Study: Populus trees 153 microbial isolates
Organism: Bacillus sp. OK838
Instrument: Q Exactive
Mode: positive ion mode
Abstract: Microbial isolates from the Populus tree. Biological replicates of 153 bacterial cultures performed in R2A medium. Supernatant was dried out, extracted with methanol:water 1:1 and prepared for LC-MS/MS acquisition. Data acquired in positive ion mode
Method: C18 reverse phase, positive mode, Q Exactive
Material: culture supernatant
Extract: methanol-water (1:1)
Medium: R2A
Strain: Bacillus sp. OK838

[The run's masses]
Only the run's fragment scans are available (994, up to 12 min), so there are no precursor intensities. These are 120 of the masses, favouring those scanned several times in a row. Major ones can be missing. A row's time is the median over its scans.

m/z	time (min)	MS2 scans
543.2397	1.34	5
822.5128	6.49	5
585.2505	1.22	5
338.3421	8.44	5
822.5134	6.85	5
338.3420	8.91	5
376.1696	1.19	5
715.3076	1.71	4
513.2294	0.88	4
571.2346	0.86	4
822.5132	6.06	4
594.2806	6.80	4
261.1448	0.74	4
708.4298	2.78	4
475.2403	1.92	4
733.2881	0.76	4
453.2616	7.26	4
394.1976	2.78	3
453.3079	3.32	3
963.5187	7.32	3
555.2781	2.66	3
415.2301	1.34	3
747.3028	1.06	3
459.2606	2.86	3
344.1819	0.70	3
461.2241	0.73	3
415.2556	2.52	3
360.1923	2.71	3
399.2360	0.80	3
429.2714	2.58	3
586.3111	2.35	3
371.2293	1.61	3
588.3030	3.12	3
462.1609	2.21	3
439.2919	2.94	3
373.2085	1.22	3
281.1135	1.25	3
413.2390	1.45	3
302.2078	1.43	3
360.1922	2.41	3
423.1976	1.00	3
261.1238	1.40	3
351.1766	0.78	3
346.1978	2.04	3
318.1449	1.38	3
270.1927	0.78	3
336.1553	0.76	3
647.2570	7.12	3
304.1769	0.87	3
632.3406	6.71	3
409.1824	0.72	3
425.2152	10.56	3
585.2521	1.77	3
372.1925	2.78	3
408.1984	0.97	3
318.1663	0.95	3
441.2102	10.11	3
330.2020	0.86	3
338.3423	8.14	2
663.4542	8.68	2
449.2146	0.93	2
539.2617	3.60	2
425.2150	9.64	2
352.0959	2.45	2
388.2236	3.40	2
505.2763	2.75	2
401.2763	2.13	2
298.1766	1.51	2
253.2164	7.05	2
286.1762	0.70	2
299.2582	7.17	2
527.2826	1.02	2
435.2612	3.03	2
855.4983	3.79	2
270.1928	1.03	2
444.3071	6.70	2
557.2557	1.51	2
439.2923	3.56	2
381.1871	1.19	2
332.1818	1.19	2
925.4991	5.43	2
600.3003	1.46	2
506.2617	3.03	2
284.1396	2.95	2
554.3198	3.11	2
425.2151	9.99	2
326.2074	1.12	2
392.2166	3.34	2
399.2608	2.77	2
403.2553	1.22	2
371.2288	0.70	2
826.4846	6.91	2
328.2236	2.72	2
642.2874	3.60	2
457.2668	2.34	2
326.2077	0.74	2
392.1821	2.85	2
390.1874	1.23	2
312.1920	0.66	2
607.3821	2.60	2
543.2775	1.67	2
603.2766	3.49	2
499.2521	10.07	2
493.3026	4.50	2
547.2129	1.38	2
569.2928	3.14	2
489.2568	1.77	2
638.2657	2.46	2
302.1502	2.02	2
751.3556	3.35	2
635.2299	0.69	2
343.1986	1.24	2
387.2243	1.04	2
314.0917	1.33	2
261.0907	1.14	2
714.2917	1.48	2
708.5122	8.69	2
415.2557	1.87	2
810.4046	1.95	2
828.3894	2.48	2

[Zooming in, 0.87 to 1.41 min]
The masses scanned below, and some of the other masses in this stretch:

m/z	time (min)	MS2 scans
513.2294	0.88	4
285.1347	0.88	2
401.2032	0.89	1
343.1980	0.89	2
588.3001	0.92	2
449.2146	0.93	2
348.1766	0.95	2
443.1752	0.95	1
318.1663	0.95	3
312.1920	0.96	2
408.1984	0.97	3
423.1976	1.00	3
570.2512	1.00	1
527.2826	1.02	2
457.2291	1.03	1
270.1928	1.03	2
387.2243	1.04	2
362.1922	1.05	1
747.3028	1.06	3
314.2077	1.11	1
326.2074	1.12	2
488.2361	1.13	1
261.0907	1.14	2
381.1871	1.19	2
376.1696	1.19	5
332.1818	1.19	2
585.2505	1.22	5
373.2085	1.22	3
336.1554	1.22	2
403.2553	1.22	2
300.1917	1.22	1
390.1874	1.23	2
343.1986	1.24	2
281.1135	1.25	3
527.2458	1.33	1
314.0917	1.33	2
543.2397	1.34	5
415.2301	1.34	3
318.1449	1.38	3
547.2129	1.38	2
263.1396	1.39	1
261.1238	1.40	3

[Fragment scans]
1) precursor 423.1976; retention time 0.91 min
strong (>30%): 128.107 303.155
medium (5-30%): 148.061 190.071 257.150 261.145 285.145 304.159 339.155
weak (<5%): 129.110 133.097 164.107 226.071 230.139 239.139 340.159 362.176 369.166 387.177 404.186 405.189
Tentatively N-Fructosyl isoleucylglutamate, CCC(C)C(NCC1(O)OCC(O)C(O)C1O)C(=O)NC(CCC(=O)O)C(=O)O or a related isomer (C17H30N2O10, [M+H]+).
Fragment ions:
- m/z 128.107 C7H14NO+
- m/z 148.061 C5H10NO4+
- m/z 190.071 C7H12NO5+
- m/z 257.150 C12H21N2O4+
- m/z 261.145 C11H21N2O5+
- m/z 285.145 C13H21N2O5+
- m/z 303.155 C13H23N2O6+
- m/z 339.155 C16H23N2O6+
- m/z 387.177 C17H27N2O8+ (loss of 2 H2O)

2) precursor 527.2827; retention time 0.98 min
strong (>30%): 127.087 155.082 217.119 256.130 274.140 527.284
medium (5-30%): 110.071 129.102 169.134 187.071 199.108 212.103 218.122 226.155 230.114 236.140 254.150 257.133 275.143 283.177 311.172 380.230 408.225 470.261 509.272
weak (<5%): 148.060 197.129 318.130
Likely formula C23H38N6O8 ([M+H]+, ion C23H39N6O8+). Class: Polypeptides.
Fragment ions:
- m/z 110.071 C5H8N3+
- m/z 127.087 C6H11N2O+
- m/z 148.060 C5H10NO4+
- m/z 155.082 C7H11N2O2+
- m/z 169.134 C9H17N2O+
- m/z 187.071 C7H11N2O4+
- m/z 197.129 C10H17N2O2+
- m/z 199.108 C9H15N2O3+
- m/z 212.103 C9H14N3O3+
- m/z 217.119 C9H17N2O4+
- m/z 226.155 C11H20N3O2+
- m/z 230.114 C9H16N3O4+
- m/z 236.140 C12H18N3O2+
- m/z 254.150 C12H20N3O3+
- m/z 256.130 C11H18N3O4+
- m/z 274.140 C11H20N3O5+
- m/z 283.177 C13H23N4O3+
- m/z 311.172 C14H23N4O4+
- m/z 318.130 C12H20N3O7+
- m/z 380.230 C18H30N5O4+
- m/z 408.225 C19H30N5O5+
- m/z 470.261 C21H36N5O7+ (loss of C2H3NO)
- m/z 509.272 C23H37N6O7+ (loss of H2O)
- m/z 527.284 C23H39N6O8+ precursor
Ranked candidates for C23H38N6O8 [M+H]+:
- CC(C)C(NC(=O)C1CCCN1C(=O)CN)C(=O)NCC(=O)N1CCCC1C(=O)NC(C(=O)O)C(C)O (in silico) 11%
- none of these 89%

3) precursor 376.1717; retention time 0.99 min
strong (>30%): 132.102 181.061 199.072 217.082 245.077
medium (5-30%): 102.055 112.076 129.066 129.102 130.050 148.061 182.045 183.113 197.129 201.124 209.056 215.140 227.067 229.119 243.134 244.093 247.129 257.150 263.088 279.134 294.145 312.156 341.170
Tentatively Asp-Glu-Ile, CCC(C)C(NC(=O)C(CCC(=O)O)NC(=O)C(N)CC(=O)O)C(=O)O or a related isomer (C15H25N3O8, [M+H]+).
Fragment ions:
- m/z 102.055 C4H8NO2+
- m/z 112.076 C6H10NO+
- m/z 129.066 C5H9N2O2+
- m/z 130.050 C5H8NO3+
- m/z 132.102 C6H14NO2+
- m/z 148.061 C5H10NO4+
- m/z 181.061 C8H9N2O3+
- m/z 182.045 C8H8NO4+
- m/z 183.113 C9H15N2O2+
- m/z 197.129 C10H17N2O2+
- m/z 199.072 C8H11N2O4+
- m/z 201.124 C9H17N2O3+
- m/z 215.140 C10H19N2O3+
- m/z 217.082 C8H13N2O5+
- m/z 227.067 C9H11N2O5+
- m/z 229.119 C10H17N2O4+
- m/z 243.134 C11H19N2O4+
- m/z 244.093 C9H14N3O5+
- m/z 245.077 C9H13N2O6+
- m/z 247.129 C10H19N2O5+
- m/z 257.150 C12H21N2O4+
- m/z 263.088 C9H15N2O7+
- m/z 279.134 C14H19N2O4+
- m/z 294.145 C14H20N3O4+
- m/z 312.156 C14H22N3O5+ (loss of CH2O2 + H2O)

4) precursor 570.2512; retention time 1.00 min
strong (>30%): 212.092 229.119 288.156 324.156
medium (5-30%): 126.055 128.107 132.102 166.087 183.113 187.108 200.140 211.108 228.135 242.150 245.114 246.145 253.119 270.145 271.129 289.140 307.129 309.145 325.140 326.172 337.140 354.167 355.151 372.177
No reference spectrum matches. Formula candidates: C22H40N3O14+, score 0.30. Mass differences fit C12H20O10 to 246.145. Low-mass fragments fit 166.087 C9H12NO2+, 132.102 C6H14NO2+, 128.107 C7H14NO+, 126.055 C6H8NO2+.

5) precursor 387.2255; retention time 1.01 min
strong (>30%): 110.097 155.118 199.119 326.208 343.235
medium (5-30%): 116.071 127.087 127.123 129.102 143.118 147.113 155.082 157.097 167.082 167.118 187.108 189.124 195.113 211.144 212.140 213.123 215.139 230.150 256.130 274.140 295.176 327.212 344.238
Likely formula C17H30N4O6 ([M+H]+, ion C17H31N4O6+).
Fragment ions:
- m/z 110.097 C7H12N+
- m/z 116.071 C5H10NO2+
- m/z 127.087 C6H11N2O+
- m/z 127.123 C7H15N2+
- m/z 143.118 C7H15N2O+
- m/z 147.113 C6H15N2O2+
- m/z 155.082 C7H11N2O2+
- m/z 155.118 C8H15N2O+
- m/z 157.097 C7H13N2O2+
- m/z 167.082 C8H11N2O2+
- m/z 167.118 C9H15N2O+
- m/z 187.108 C8H15N2O3+
- m/z 189.124 C8H17N2O3+
- m/z 195.113 C10H15N2O2+
- m/z 199.119 C8H15N4O2+
- m/z 211.144 C11H19N2O2+
- m/z 212.140 C10H18N3O2+
- m/z 213.123 C10H17N2O3+
- m/z 215.139 C10H19N2O3+
- m/z 230.150 C10H20N3O3+
- m/z 256.130 C11H18N3O4+
- m/z 274.140 C11H20N3O5+
- m/z 295.176 C14H23N4O3+ (loss of C3H8O3)
- m/z 326.208 C16H28N3O4+ (loss of CH3NO2)
- m/z 343.235 C16H31N4O4+ (loss of CO2)

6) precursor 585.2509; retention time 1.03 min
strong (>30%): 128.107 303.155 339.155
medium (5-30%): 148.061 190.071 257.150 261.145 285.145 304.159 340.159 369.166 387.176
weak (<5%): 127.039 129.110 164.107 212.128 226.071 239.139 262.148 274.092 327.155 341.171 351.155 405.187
Ion formula probably C23H41N2O15+. A better scan would help confirm this.
Fragment ions:
- m/z 128.107 C7H14NO+
- m/z 148.061 C5H10NO4+
- m/z 190.071 C7H12NO5+
- m/z 226.071 C10H12NO5+
- m/z 257.150 C12H21N2O4+
- m/z 261.145 C11H21N2O5+
- m/z 285.145 C13H21N2O5+
- m/z 303.155 C13H23N2O6+
- m/z 387.176 C17H27N2O8+

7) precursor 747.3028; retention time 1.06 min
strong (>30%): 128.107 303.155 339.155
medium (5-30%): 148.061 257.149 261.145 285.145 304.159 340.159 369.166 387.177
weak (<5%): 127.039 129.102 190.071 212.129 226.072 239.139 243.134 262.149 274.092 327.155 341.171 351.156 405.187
Ion formula probably C29H51N2O20+.
Fragment ions:
- m/z 128.107 C7H14NO+
- m/z 148.061 C5H10NO4+
- m/z 190.071 C7H12NO5+
- m/z 257.149 C12H21N2O4+
- m/z 261.145 C11H21N2O5+
- m/z 285.145 C13H21N2O5+
- m/z 303.155 C13H23N2O6+
- m/z 339.155 C16H23N2O6+
- m/z 369.166 C17H25N2O7+
- m/z 387.177 C17H27N2O8+

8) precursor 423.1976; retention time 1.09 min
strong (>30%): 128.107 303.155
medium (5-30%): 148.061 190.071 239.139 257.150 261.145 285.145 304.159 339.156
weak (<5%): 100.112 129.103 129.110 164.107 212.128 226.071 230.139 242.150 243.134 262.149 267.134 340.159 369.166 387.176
Tentatively N-Fructosyl isoleucylglutamate, CCC(C)C(NCC1(O)OCC(O)C(O)C1O)C(=O)NC(CCC(=O)O)C(=O)O or a related isomer (C17H30N2O10, [M+H]+).
Fragment ions:
- m/z 128.107 C7H14NO+
- m/z 148.061 C5H10NO4+
- m/z 190.071 C7H12NO5+
- m/z 239.139 C12H19N2O3+
- m/z 257.150 C12H21N2O4+
- m/z 261.145 C11H21N2O5+
- m/z 285.145 C13H21N2O5+
- m/z 303.155 C13H23N2O6+
- m/z 339.156 C16H23N2O6+
- m/z 387.176 C17H27N2O8+ (loss of 2 H2O)

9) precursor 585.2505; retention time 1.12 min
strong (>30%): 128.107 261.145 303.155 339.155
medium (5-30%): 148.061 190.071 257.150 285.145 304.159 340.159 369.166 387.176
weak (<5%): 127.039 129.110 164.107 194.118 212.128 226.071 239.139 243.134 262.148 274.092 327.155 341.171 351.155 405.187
Likely formula C23H40N2O15 ([M+H]+, ion C23H41N2O15+). A better scan would help confirm this.
Fragment ions:
- m/z 128.107 C7H14NO+
- m/z 148.061 C5H10NO4+
- m/z 190.071 C7H12NO5+
- m/z 226.071 C10H12NO5+
- m/z 257.150 C12H21N2O4+
- m/z 261.145 C11H21N2O5+
- m/z 285.145 C13H21N2O5+
- m/z 303.155 C13H23N2O6+
- m/z 387.176 C17H27N2O8+

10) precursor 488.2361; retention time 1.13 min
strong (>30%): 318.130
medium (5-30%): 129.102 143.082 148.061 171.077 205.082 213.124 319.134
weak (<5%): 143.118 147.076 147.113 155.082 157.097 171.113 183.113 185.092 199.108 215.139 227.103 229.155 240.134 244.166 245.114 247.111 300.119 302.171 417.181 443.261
Likely formula C20H33N5O9 ([M+H]+, ion C20H34N5O9+).
Fragment ions:
- m/z 143.082 C6H11N2O2+
- m/z 148.061 C5H10NO4+
- m/z 171.077 C7H11N2O3+
- m/z 205.082 C7H13N2O5+
- m/z 213.124 C10H17N2O3+
- m/z 244.166 C11H22N3O3+
- m/z 300.119 C12H18N3O6+
- m/z 302.171 C13H24N3O5+
- m/z 318.130 C12H20N3O7+

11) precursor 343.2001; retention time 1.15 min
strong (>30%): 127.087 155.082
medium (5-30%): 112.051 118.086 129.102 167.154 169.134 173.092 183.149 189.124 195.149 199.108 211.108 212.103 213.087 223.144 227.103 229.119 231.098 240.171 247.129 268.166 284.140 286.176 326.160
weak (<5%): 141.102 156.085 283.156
Ion formula probably C20H27N2O3+. May be an in-source fragment.
Fragment ions:
- m/z 118.086 C5H12NO2+
- m/z 127.087 C6H11N2O+
- m/z 155.082 C7H11N2O2+
- m/z 167.154 C10H19N2+
- m/z 169.134 C9H17N2O+
- m/z 173.092 C7H13N2O3+
- m/z 183.149 C10H19N2O+
- m/z 189.124 C8H17N2O3+
- m/z 195.149 C11H19N2O+
- m/z 199.108 C9H15N2O3+
- m/z 211.108 C10H15N2O3+
- m/z 223.144 C12H19N2O2+

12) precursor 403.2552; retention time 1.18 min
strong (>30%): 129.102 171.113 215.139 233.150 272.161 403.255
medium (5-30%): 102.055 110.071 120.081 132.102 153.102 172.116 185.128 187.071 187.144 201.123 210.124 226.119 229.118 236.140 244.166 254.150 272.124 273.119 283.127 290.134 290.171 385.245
Likely formula C18H34N4O6 ([M+H]+, ion C18H35N4O6+).
Fragment ions:
- m/z 102.055 C4H8NO2+
- m/z 110.071 C5H8N3+
- m/z 132.102 C6H14NO2+
- m/z 153.102 C8H13N2O+
- m/z 171.113 C8H15N2O2+
- m/z 185.128 C9H17N2O2+
- m/z 187.071 C7H11N2O4+
- m/z 187.144 C9H19N2O2+
- m/z 201.123 C9H17N2O3+
- m/z 210.124 C10H16N3O2+
- m/z 215.139 C10H19N2O3+
- m/z 226.119 C10H16N3O3+
- m/z 229.118 C10H17N2O4+
- m/z 233.150 C10H21N2O4+
- m/z 244.166 C11H22N3O3+
- m/z 254.150 C12H20N3O3+
- m/z 272.124 C11H18N3O5+
- m/z 272.161 C12H22N3O4+
- m/z 273.119 C10H17N4O5+
- m/z 290.134 C11H20N3O6+
- m/z 290.171 C12H24N3O5+
- m/z 385.245 C18H33N4O5+ (loss of H2O)
- m/z 403.255 C18H35N4O6+ precursor

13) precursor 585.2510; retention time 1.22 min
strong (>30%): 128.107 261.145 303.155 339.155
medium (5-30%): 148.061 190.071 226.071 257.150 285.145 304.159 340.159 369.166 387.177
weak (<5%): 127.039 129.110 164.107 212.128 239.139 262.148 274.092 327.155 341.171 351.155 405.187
Ion formula probably C23H41N2O15+. A better scan would help confirm this.
Fragment ions:
- m/z 128.107 C7H14NO+
- m/z 148.061 C5H10NO4+
- m/z 190.071 C7H12NO5+
- m/z 226.071 C10H12NO5+
- m/z 257.150 C12H21N2O4+
- m/z 261.145 C11H21N2O5+
- m/z 285.145 C13H21N2O5+
- m/z 303.155 C13H23N2O6+
- m/z 327.155 C15H23N2O6+
- m/z 387.177 C17H27N2O8+

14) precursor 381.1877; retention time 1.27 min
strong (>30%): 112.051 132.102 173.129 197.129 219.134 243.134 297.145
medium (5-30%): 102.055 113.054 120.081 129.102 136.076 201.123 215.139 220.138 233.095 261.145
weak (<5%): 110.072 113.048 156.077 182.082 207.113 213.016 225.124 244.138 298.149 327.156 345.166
Likely formula C15H28N2O9 ([M+H]+, ion C15H29N2O9+).
Fragment ions:
- m/z 102.055 C4H8NO2+
- m/z 132.102 C6H14NO2+
- m/z 136.076 C8H10NO+
- m/z 173.129 C8H17N2O2+
- m/z 197.129 C10H17N2O2+
- m/z 201.123 C9H17N2O3+
- m/z 215.139 C10H19N2O3+
- m/z 219.134 C9H19N2O4+
- m/z 243.134 C11H19N2O4+
- m/z 261.145 C11H21N2O5+
- m/z 297.145 C14H21N2O5+
- m/z 327.156 C15H23N2O6+ (loss of 3 H2O)

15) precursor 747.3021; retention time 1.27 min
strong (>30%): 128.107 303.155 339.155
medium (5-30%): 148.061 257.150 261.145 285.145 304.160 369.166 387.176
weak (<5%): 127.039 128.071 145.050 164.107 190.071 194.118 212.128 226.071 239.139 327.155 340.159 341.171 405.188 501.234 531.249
Ion formula probably C29H51N2O20+.
Fragment ions:
- m/z 128.107 C7H14NO+
- m/z 148.061 C5H10NO4+
- m/z 190.071 C7H12NO5+
- m/z 257.150 C12H21N2O4+
- m/z 261.145 C11H21N2O5+
- m/z 285.145 C13H21N2O5+
- m/z 303.155 C13H23N2O6+
- m/z 339.155 C16H23N2O6+
- m/z 369.166 C17H25N2O7+
- m/z 387.176 C17H27N2O8+

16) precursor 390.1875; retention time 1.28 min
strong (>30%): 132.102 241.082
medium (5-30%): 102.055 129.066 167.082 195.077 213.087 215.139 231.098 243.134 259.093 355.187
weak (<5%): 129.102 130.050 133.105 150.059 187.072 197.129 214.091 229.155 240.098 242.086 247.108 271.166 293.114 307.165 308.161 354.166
Tentatively Glu-Ile-Glu, CCC(C)C(NC(=O)C(N)CCC(=O)O)C(=O)NC(CCC(=O)O)C(=O)O or a related isomer (C16H27N3O8, [M+H]+).
Fragment ions:
- m/z 102.055 C4H8NO2+
- m/z 129.066 C5H9N2O2+
- m/z 130.050 C5H8NO3+
- m/z 132.102 C6H14NO2+
- m/z 167.082 C8H11N2O2+
- m/z 195.077 C9H11N2O3+
- m/z 197.129 C10H17N2O2+
- m/z 213.087 C9H13N2O4+
- m/z 215.139 C10H19N2O3+
- m/z 231.098 C9H15N2O5+
- m/z 241.082 C10H13N2O5+
- m/z 243.134 C11H19N2O4+
- m/z 259.093 C10H15N2O6+

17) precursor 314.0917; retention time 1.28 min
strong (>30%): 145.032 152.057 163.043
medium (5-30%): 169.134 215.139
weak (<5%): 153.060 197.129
Likely CSCC1OC(n2cnc3c(=O)[nH]c(N)nc32)C(O)C1O (C11H15N5O4S, [M+H]+). Class: 5'-deoxyribonucleosides.
Fragment ions:
- m/z 145.032 C6H9O2S+
- m/z 152.057 C5H6N5O+ protonated guanine
- m/z 163.043 C6H11O3S+ (*C1OC(CSC)C(O)C1O)
Ranked candidates for C11H15N5O4S [M+H]+:
- CSCC1OC(n2cnc3c(=O)[nH]c(N)nc32)C(O)C1O 74%
- none of these 26%

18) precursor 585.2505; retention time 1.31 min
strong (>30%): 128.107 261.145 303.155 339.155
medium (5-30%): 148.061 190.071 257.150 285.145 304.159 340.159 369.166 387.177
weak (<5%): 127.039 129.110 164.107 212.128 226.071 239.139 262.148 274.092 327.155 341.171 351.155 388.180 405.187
Likely formula C23H40N2O15 ([M+H]+, ion C23H41N2O15+). A better scan would help confirm this.
Fragment ions:
- m/z 128.107 C7H14NO+
- m/z 148.061 C5H10NO4+
- m/z 164.107 C10H14NO+
- m/z 190.071 C7H12NO5+
- m/z 226.071 C10H12NO5+
- m/z 257.150 C12H21N2O4+
- m/z 261.145 C11H21N2O5+
- m/z 285.145 C13H21N2O5+
- m/z 303.155 C13H23N2O6+
- m/z 387.177 C17H27N2O8+

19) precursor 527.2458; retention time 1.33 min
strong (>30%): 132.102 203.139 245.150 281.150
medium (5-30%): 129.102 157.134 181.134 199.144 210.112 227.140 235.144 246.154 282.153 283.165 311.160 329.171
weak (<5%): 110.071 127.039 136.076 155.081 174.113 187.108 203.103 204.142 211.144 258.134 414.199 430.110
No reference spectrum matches. No formula scored well. Mass differences fit C12H20O10 to 203.139. Low-mass fragments fit 157.134 C8H17N2O+, 132.102 C6H14NO2+.

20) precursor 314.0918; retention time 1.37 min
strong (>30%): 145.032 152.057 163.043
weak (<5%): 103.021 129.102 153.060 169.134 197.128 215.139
Likely CSCC1OC(n2cnc3c(=O)[nH]c(N)nc32)C(O)C1O (C11H15N5O4S, [M+H]+). Class: 5'-deoxyribonucleosides.
Fragment ions:
- m/z 145.032 C6H9O2S+
- m/z 152.057 C5H6N5O+ protonated guanine
- m/z 163.043 C6H11O3S+ (*C1OC(CSC)C(O)C1O)
Ranked candidates for C11H15N5O4S [M+H]+:
- CSCC1OC(n2cnc3c(=O)[nH]c(N)nc32)C(O)C1O 74%
- none of these 26%

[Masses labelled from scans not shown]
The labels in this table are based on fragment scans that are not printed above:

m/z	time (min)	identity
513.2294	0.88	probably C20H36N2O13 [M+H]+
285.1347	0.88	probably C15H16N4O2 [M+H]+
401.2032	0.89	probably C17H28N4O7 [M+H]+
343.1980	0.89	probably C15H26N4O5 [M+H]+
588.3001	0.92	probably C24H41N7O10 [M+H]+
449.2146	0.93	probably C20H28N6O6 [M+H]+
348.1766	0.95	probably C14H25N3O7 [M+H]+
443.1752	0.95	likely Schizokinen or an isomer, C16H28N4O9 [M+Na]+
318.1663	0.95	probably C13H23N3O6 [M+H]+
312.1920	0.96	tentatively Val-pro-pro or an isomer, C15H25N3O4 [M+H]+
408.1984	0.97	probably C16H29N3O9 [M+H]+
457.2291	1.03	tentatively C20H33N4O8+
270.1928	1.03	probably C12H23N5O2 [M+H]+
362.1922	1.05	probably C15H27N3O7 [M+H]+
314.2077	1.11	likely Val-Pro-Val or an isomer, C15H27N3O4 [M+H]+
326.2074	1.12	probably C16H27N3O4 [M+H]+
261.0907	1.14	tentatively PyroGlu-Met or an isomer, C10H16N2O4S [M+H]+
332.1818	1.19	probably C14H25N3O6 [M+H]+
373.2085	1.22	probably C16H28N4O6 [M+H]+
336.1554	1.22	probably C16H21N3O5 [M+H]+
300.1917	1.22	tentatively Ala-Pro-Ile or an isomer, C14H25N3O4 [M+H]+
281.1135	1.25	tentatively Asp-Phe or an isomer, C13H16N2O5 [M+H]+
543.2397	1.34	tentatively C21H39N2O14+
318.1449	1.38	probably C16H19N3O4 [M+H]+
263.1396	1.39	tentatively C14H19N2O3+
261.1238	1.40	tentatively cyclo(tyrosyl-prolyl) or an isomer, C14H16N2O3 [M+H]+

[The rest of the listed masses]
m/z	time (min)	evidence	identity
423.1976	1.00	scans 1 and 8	tentatively N-Fructosyl isoleucylglutamate or an isomer, C17H30N2O10 [M+H]+
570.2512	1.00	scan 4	unknown
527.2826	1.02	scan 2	probably C23H38N6O8 [M+H]+
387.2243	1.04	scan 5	probably C17H30N4O6 [M+H]+
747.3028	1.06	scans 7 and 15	tentatively C29H51N2O20+
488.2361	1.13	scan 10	probably C20H33N5O9 [M+H]+
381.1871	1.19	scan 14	probably C15H28N2O9 [M+H]+
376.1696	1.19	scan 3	tentatively Asp-Glu-Ile or an isomer, C15H25N3O8 [M+H]+
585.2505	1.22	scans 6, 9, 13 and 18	probably C23H40N2O15 [M+H]+
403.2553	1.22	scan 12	probably C18H34N4O6 [M+H]+
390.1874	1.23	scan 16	tentatively Glu-Ile-Glu or an isomer, C16H27N3O8 [M+H]+
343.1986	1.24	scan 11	tentatively C20H27N2O3+
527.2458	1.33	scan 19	unknown
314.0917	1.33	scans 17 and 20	likely CSCC1OC(n2cnc3c(=O)[nH]c(N)nc32)C(O)C1O, C11H15N5O4S [M+H]+
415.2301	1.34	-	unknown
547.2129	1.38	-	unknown